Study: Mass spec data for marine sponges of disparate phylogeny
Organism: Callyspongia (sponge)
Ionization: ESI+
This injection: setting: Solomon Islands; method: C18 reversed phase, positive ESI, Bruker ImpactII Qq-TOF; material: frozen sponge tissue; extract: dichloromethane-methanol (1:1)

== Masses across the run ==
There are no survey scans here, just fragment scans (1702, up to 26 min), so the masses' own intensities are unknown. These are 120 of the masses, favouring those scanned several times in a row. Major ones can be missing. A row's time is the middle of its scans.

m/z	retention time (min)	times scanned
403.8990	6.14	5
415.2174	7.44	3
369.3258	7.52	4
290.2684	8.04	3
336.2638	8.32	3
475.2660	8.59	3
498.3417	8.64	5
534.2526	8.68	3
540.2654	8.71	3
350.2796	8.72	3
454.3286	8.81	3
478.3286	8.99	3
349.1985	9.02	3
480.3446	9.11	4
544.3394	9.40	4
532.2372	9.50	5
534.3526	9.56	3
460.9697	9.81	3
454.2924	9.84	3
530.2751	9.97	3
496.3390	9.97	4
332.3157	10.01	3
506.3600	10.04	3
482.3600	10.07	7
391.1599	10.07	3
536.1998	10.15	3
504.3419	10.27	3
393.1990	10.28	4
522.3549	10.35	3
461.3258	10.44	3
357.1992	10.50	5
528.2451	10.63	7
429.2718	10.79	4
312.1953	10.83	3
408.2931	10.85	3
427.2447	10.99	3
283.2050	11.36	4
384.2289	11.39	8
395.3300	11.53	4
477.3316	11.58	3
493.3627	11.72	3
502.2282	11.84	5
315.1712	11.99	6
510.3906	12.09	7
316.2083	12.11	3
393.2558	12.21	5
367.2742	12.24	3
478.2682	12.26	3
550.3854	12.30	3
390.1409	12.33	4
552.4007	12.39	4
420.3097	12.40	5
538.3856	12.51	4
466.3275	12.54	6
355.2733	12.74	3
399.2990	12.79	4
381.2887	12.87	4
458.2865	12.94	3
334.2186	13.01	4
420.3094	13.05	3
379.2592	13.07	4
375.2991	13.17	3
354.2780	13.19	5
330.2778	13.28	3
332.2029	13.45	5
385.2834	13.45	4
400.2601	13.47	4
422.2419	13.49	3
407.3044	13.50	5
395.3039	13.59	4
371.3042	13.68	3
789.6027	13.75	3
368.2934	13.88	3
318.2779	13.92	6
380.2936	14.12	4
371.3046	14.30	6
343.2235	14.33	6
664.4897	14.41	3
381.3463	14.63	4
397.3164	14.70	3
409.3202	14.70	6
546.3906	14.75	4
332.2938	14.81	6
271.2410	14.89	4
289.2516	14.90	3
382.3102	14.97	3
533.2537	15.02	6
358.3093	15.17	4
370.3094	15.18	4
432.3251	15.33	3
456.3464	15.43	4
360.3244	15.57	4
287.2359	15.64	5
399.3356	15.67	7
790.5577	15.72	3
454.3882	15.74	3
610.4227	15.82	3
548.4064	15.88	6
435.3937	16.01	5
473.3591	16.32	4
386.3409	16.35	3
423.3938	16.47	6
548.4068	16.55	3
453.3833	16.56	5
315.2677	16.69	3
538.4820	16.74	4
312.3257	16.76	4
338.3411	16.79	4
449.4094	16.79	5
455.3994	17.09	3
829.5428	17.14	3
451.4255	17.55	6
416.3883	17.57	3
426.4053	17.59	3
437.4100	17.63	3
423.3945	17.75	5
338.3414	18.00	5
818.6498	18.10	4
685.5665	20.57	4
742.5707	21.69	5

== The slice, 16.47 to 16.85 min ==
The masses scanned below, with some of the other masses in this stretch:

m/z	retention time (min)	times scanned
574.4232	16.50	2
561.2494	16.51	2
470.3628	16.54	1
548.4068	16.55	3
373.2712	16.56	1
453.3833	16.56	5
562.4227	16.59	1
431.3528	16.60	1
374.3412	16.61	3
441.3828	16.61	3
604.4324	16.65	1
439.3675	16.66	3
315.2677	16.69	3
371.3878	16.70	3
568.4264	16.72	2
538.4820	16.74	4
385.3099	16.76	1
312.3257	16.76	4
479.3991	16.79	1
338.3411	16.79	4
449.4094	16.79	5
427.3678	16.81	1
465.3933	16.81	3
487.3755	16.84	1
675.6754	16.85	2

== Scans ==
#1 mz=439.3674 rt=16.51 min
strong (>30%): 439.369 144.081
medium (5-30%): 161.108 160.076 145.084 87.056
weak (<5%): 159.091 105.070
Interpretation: The ion is C29H47N2O+. Estimated probability 0.99.
Annotated peaks: 105.070 = C8H9+ | 144.081 = C10H10N+ | 159.091 = C10H11N2+ | 160.076 = C10H10NO+ | 161.108 = C10H13N2+ | 439.369 = C29H47N2O+ (precursor)

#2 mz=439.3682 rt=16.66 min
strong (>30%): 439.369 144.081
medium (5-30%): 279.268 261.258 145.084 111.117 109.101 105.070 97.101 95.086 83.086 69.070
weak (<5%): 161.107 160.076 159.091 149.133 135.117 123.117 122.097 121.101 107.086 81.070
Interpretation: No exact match. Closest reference: tryptamine-C14:0, CCCCCCCCCCCCCC(=O)NCCc1c[nH]c2ccccc12 ([M+H]+ 371.3057), shifted by +68.0626 (+C5H8). (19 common, 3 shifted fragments) That gives C29H46N2O ([M+H]+). The formula is firmer than the structure.
Annotated peaks: 69.070 = C5H9+ | 81.070 = C6H9+ | 83.086 = C6H11+ | 95.086 = C7H11+ | 97.101 = C7H13+ | 107.086 = C8H11+ | 109.101 = C8H13+ | 111.117 = C8H15+ | 121.101 = C9H13+ | 123.117 = C9H15+ | 135.117 = C10H15+ | 144.081 = C10H10N+ | 149.133 = C11H17+ | 161.107 = C10H13N2+ | 439.369 = C29H47N2O+ (precursor)

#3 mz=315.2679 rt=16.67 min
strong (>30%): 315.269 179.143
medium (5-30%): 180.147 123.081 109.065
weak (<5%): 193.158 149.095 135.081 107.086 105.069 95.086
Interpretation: The ion is C22H35O+. Estimated probability 0.92.
Possible structures for C22H34O [M+H]+ (probability): CCCCCC1=CC2=C(C(C)C1)C1C=C(C)CCC1C(C)(C)O2: 0.11 | CC(C)=CCCC(C)=CCC1CC(CC=C(C)C)C(C)=CC1=O: 0.11 | other: 0.78
Annotated peaks: 109.065 = C7H9O+ | 123.081 = C8H11O+ | 135.081 = C9H11O+ | 179.143 = C12H19O+ | 315.269 = C22H35O+ (precursor)

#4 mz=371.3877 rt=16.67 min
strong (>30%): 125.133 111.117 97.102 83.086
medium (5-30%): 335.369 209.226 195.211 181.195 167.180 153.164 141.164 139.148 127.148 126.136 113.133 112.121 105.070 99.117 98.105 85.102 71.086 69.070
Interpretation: Ion C24H51O2+, likely [M+H]+ of C24H50O2; structure open. Estimated probability 0.96.
Possible structures for C24H50O2 [M+H]+ (probability): 1,24-Tetracosanediol, OCCCCCCCCCCCCCCCCCCCCCCCCO: 0.07 | tetracosane-1,14-diol, CCCCCCCCCCC(O)CCCCCCCCCCCCCO: 0.06 | tetracosane-1,15-diol, CCCCCCCCCC(O)CCCCCCCCCCCCCCO: 0.04 | tetracosane-1,12-diol, CCCCCCCCCCCCC(O)CCCCCCCCCCCO: 0.04 | tetracosane-1,19-diol, CCCCCC(O)CCCCCCCCCCCCCCCCCCO: 0.03 | other: 0.76
Annotated peaks: 69.070 = C5H9+ | 71.086 = C5H11+ | 83.086 = C6H11+ | 85.102 = C6H13+ | 97.102 = C7H13+ | 99.117 = C7H15+ | 111.117 = C8H15+ | 113.133 = C8H17+ | 125.133 = C9H17+ | 127.148 = C9H19+ | 139.148 = C10H19+ | 141.164 = C10H21+ | 153.164 = C11H21+ | 167.180 = C12H23+ | 181.195 = C13H25+ | 195.211 = C14H27+

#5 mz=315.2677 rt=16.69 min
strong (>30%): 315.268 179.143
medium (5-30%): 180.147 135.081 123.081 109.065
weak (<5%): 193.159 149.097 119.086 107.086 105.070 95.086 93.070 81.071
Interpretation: The ion is C22H35O+. Estimated probability 0.92.
Possible structures for C22H34O [M+H]+ (probability): CCCCCC1=CC2=C(C(C)C1)C1C=C(C)CCC1C(C)(C)O2: 0.11 | CC(C)=CCCC(C)=CCC1CC(CC=C(C)C)C(C)=CC1=O: 0.11 | other: 0.78
Annotated peaks: 109.065 = C7H9O+ | 123.081 = C8H11O+ | 135.081 = C9H11O+ | 179.143 = C12H19O+ | 315.268 = C22H35O+ (precursor)

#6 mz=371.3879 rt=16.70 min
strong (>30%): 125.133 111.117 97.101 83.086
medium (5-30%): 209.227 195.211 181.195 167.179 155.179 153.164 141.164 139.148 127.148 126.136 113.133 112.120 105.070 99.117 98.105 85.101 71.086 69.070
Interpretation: Ion C24H51O2+, likely [M+H]+ of C24H50O2; structure open. Estimated probability 0.96.
Possible structures for C24H50O2 [M+H]+ (probability): 1,24-Tetracosanediol, OCCCCCCCCCCCCCCCCCCCCCCCCO: 0.07 | tetracosane-1,14-diol, CCCCCCCCCCC(O)CCCCCCCCCCCCCO: 0.06 | tetracosane-1,15-diol, CCCCCCCCCC(O)CCCCCCCCCCCCCCO: 0.04 | tetracosane-1,12-diol, CCCCCCCCCCCCC(O)CCCCCCCCCCCO: 0.04 | tetracosane-1,19-diol, CCCCCC(O)CCCCCCCCCCCCCCCCCCO: 0.03 | other: 0.76
Annotated peaks: 69.070 = C5H9+ | 71.086 = C5H11+ | 83.086 = C6H11+ | 85.101 = C6H13+ | 97.101 = C7H13+ | 99.117 = C7H15+ | 111.117 = C8H15+ | 113.133 = C8H17+ | 125.133 = C9H17+ | 127.148 = C9H19+ | 139.148 = C10H19+ | 141.164 = C10H21+ | 153.164 = C11H21+ | 155.179 = C11H23+ | 167.179 = C12H23+ | 181.195 = C13H25+ | 195.211 = C14H27+

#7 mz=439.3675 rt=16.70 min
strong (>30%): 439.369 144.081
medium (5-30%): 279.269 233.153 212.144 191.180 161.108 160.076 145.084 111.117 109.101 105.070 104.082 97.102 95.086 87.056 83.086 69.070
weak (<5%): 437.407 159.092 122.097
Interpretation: Ion C29H47N2O+, likely [M+H]+ of C29H46N2O; structure open. Estimated probability 0.88.
Annotated peaks: 69.070 = C5H9+ | 87.056 = C3H7N2O+ | 95.086 = C7H11+ | 97.102 = C7H13+ | 105.070 = C8H9+ | 109.101 = C8H13+ | 111.117 = C8H15+ | 122.097 = C8H12N+ | 144.081 = C10H10N+ | 159.092 = C10H11N2+ | 160.076 = C10H10NO+ | 161.108 = C10H13N2+ | 191.180 = C14H23+ | 279.269 = C19H35O+ | 439.369 = C29H47N2O+ (precursor)

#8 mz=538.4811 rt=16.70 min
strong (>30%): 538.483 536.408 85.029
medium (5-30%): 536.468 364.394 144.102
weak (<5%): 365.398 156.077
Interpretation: The ion is C33H64NO4+. Estimated probability 0.94.
Annotated peaks: 85.029 = C4H5O2+ | 144.102 = C7H14NO2+ | 364.394 = C25H50N+ | 538.483 = C33H64NO4+ (precursor)

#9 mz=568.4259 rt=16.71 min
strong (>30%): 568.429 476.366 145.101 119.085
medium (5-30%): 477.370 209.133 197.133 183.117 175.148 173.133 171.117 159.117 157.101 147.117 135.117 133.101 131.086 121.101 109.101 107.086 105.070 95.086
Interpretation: By mass alone: 173.133 C13H17+, 171.117 C13H15+, 159.117 C12H15+, 157.101 C12H13+, 147.117 C11H15+, 145.101 C11H13+, 135.117 C10H15+, 133.101 C10H13+, 131.086 C10H11+, 121.101 C9H13+, 119.085 C9H11+, 109.101 C8H13+, 107.086 C8H11+, 105.070 C8H9+, 95.086 C7H11+. Candidate ion formulas, none certain: C36H59NO2P+ 0.10. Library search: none.

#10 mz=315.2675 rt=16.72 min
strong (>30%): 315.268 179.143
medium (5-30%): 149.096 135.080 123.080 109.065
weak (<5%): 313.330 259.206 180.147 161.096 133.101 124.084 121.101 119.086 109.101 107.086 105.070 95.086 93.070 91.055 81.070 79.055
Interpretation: The ion is C22H35O+. Estimated probability 0.92.
Possible structures for C22H34O [M+H]+ (probability): CCCCCC1=CC2=C(C(C)C1)C1C=C(C)CCC1C(C)(C)O2: 0.11 | CC(C)=CCCC(C)=CCC1CC(CC=C(C)C)C(C)=CC1=O: 0.11 | other: 0.78
Annotated peaks: 79.055 = C6H7+ | 81.070 = C6H9+ | 91.055 = C7H7+ | 93.070 = C7H9+ | 95.086 = C7H11+ | 105.070 = C8H9+ | 107.086 = C8H11+ | 109.065 = C7H9O+ | 109.101 = C8H13+ | 119.086 = C9H11+ | 121.101 = C9H13+ | 123.080 = C8H11O+ | 133.101 = C10H13+ | 135.080 = C9H11O+ | 149.096 = C10H13O+ | 161.096 = C11H13O+ | 179.143 = C12H19O+ | 259.206 = C18H27O+ loss of C4H8 | 315.268 = C22H35O+ (precursor)

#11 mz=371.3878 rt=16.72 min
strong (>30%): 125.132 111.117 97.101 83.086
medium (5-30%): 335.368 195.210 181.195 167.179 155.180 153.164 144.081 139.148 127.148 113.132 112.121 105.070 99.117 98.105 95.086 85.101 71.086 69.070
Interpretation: Ion C24H51O2+, likely [M+H]+ of C24H50O2; structure open. Estimated probability 0.97. Likely class: Fatty Acyls.
Possible structures for C24H50O2 [M+H]+ (probability): 1,24-Tetracosanediol, OCCCCCCCCCCCCCCCCCCCCCCCCO: 0.07 | tetracosane-1,14-diol, CCCCCCCCCCC(O)CCCCCCCCCCCCCO: 0.06 | tetracosane-1,15-diol, CCCCCCCCCC(O)CCCCCCCCCCCCCCO: 0.04 | tetracosane-1,12-diol, CCCCCCCCCCCCC(O)CCCCCCCCCCCO: 0.04 | tetracosane-1,19-diol, CCCCCC(O)CCCCCCCCCCCCCCCCCCO: 0.03 | other: 0.76
Annotated peaks: 69.070 = C5H9+ | 71.086 = C5H11+ | 83.086 = C6H11+ | 85.101 = C6H13+ | 95.086 = C7H11+ | 97.101 = C7H13+ | 99.117 = C7H15+ | 111.117 = C8H15+ | 113.132 = C8H17+ | 125.132 = C9H17+ | 127.148 = C9H19+ | 139.148 = C10H19+ | 153.164 = C11H21+ | 155.180 = C11H23+ | 167.179 = C12H23+ | 181.195 = C13H25+ | 195.210 = C14H27+ | 335.368 = C24H47+ loss of 2 H2O

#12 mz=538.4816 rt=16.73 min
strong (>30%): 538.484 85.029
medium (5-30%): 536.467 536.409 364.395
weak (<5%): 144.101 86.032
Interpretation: The ion is C33H64NO4+. Estimated probability 0.94.
Annotated peaks: 85.029 = C4H5O2+ | 144.101 = C7H14NO2+ | 364.395 = C25H50N+ | 538.484 = C33H64NO4+ (precursor)

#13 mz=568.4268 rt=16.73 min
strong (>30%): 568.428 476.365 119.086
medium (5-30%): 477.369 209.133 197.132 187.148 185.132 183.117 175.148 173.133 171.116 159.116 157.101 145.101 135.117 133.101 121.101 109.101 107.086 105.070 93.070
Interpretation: By mass alone: 173.133 C13H17+, 171.116 C13H15+, 159.116 C12H15+, 157.101 C12H13+, 145.101 C11H13+, 135.117 C10H15+, 133.101 C10H13+, 121.101 C9H13+, 119.086 C9H11+, 109.101 C8H13+, 107.086 C8H11+, 105.070 C8H9+, 93.070 C7H9+. No confident formula. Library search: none.

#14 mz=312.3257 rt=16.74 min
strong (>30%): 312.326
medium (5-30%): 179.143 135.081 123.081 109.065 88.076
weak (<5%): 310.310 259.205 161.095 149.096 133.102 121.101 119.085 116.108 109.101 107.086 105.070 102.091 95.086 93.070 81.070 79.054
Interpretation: Ion formula probably C20H42NO+. This scan alone may not settle the call.

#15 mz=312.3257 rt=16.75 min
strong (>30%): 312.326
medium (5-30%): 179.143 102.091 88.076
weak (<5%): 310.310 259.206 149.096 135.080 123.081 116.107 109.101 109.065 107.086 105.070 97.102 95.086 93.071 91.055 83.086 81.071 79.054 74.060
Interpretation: Ion formula probably C20H42NO+. This scan alone may not settle the call. Estimated probability 0.77.
Annotated peaks: 74.060 = C3H8NO+ | 79.054 = C6H7+ | 81.071 = C6H9+ | 83.086 = C6H11+ | 88.076 = C4H10NO+ | 93.071 = C7H9+ | 95.086 = C7H11+ | 97.102 = C7H13+ | 102.091 = C5H12NO+ | 107.086 = C8H11+ | 109.101 = C8H13+ | 116.107 = C6H14NO+ | 312.326 = C20H42NO+ (precursor)

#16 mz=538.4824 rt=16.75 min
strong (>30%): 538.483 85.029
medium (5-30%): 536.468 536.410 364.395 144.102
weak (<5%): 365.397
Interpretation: The ion is C33H64NO4+. Estimated probability 0.94.
Annotated peaks: 85.029 = C4H5O2+ | 144.102 = C7H14NO2+ | 364.395 = C25H50N+ | 538.483 = C33H64NO4+ (precursor)

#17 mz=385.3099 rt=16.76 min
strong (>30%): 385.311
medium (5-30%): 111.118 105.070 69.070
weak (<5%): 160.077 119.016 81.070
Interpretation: Ion formula probably C26H41O2+. Estimated probability 0.50.
Possible structures (probability): CCOC(=O)CCC(C)C1CCC2C3CCC4CC(O)CCC4(C)C3CC(O)C12C as [M+H-2H2O]+: 0.16 | Cc1cccc(CCCCCC2(C(=O)O)CC2)c1CCCCCCC1(C)CC1 as [M+H]+: 0.03 | Cc1cccc(CCCCCCC2(C)CC2)c1CCCCCC1(C(=O)O)CC1 as [M+H]+: 0.03 | other: 0.78
Annotated peaks: 69.070 = C5H9+ | 81.070 = C6H9+ | 105.070 = C8H9+ | 385.311 = C26H41O2+ (precursor)

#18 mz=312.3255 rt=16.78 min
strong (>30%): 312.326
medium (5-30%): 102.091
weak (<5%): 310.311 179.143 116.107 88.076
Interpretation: Ion C20H42NO+, likely [M+H]+ of C20H41NO; structure open. Estimated probability 0.82.
Possible structures for C20H41NO [M+H]+ (probability): 4-hexadecylmorpholine, CCCCCCCCCCCCCCCCN1CCOCC1: 0.23 | Icosanamide, CCCCCCCCCCCCCCCCCCCC(N)=O: 0.10 | N-octadecylacetamide, CCCCCCCCCCCCCCCCCCNC(C)=O: 0.05 | N-hexadecylbutanamide, CCCCCCCCCCCCCCCCNC(=O)CCC: 0.04 | other: 0.58
Annotated peaks: 88.076 = C4H10NO+ | 102.091 = C5H12NO+ | 116.107 = C6H14NO+ | 312.326 = C20H42NO+ (precursor)

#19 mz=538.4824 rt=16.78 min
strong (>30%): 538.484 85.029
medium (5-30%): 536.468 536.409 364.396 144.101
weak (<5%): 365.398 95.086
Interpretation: The ion is C33H64NO4+. Estimated probability 0.94. Likely class: Fatty Acyls.
Annotated peaks: 85.029 = C4H5O2+ | 95.086 = C7H11+ | 144.101 = C7H14NO2+ | 538.484 = C33H64NO4+ (precursor)

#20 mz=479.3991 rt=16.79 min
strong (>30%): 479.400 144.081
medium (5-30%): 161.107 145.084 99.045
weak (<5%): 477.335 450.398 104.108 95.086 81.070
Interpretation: Ion C32H51N2O+, likely [M+H]+ of C32H50N2O; structure open. Estimated probability 0.86.
Annotated peaks: 144.081 = C10H10N+ | 161.107 = C10H13N2+ | 479.400 = C32H51N2O+ (precursor)

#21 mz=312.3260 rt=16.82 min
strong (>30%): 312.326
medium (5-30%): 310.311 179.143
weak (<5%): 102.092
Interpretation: Ion formula probably C20H42NO+.

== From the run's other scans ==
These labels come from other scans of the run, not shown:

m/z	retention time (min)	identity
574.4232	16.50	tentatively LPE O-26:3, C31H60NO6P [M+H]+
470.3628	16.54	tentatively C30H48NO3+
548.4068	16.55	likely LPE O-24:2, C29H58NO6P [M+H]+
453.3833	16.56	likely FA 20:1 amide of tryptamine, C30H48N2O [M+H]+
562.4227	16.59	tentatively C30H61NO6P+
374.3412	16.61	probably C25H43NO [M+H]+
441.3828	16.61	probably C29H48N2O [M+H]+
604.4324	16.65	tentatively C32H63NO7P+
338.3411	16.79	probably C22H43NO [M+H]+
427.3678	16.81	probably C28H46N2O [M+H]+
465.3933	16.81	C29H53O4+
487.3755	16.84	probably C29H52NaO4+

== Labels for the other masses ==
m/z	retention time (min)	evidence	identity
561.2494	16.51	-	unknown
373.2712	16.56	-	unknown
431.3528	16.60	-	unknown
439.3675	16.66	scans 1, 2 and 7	probably C29H46N2O [M+H]+
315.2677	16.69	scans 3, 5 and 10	C22H35O+
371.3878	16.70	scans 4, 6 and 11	probably C24H50O2 [M+H]+
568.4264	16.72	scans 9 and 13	unknown
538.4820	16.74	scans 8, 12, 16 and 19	C33H64NO4+
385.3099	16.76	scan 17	tentatively C26H41O2+
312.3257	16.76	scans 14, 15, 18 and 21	probably C20H41NO [M+H]+
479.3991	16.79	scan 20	probably C32H50N2O [M+H]+
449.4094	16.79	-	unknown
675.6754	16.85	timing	probably [2M+H]+ of the molecule that gives 338.3411 (C22H43NO)

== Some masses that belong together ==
- At 16.79 min, 2 masses probably come from one molecule, C22H43NO: 338.3411 [M+H]+ and 675.6754 [2M+H]+.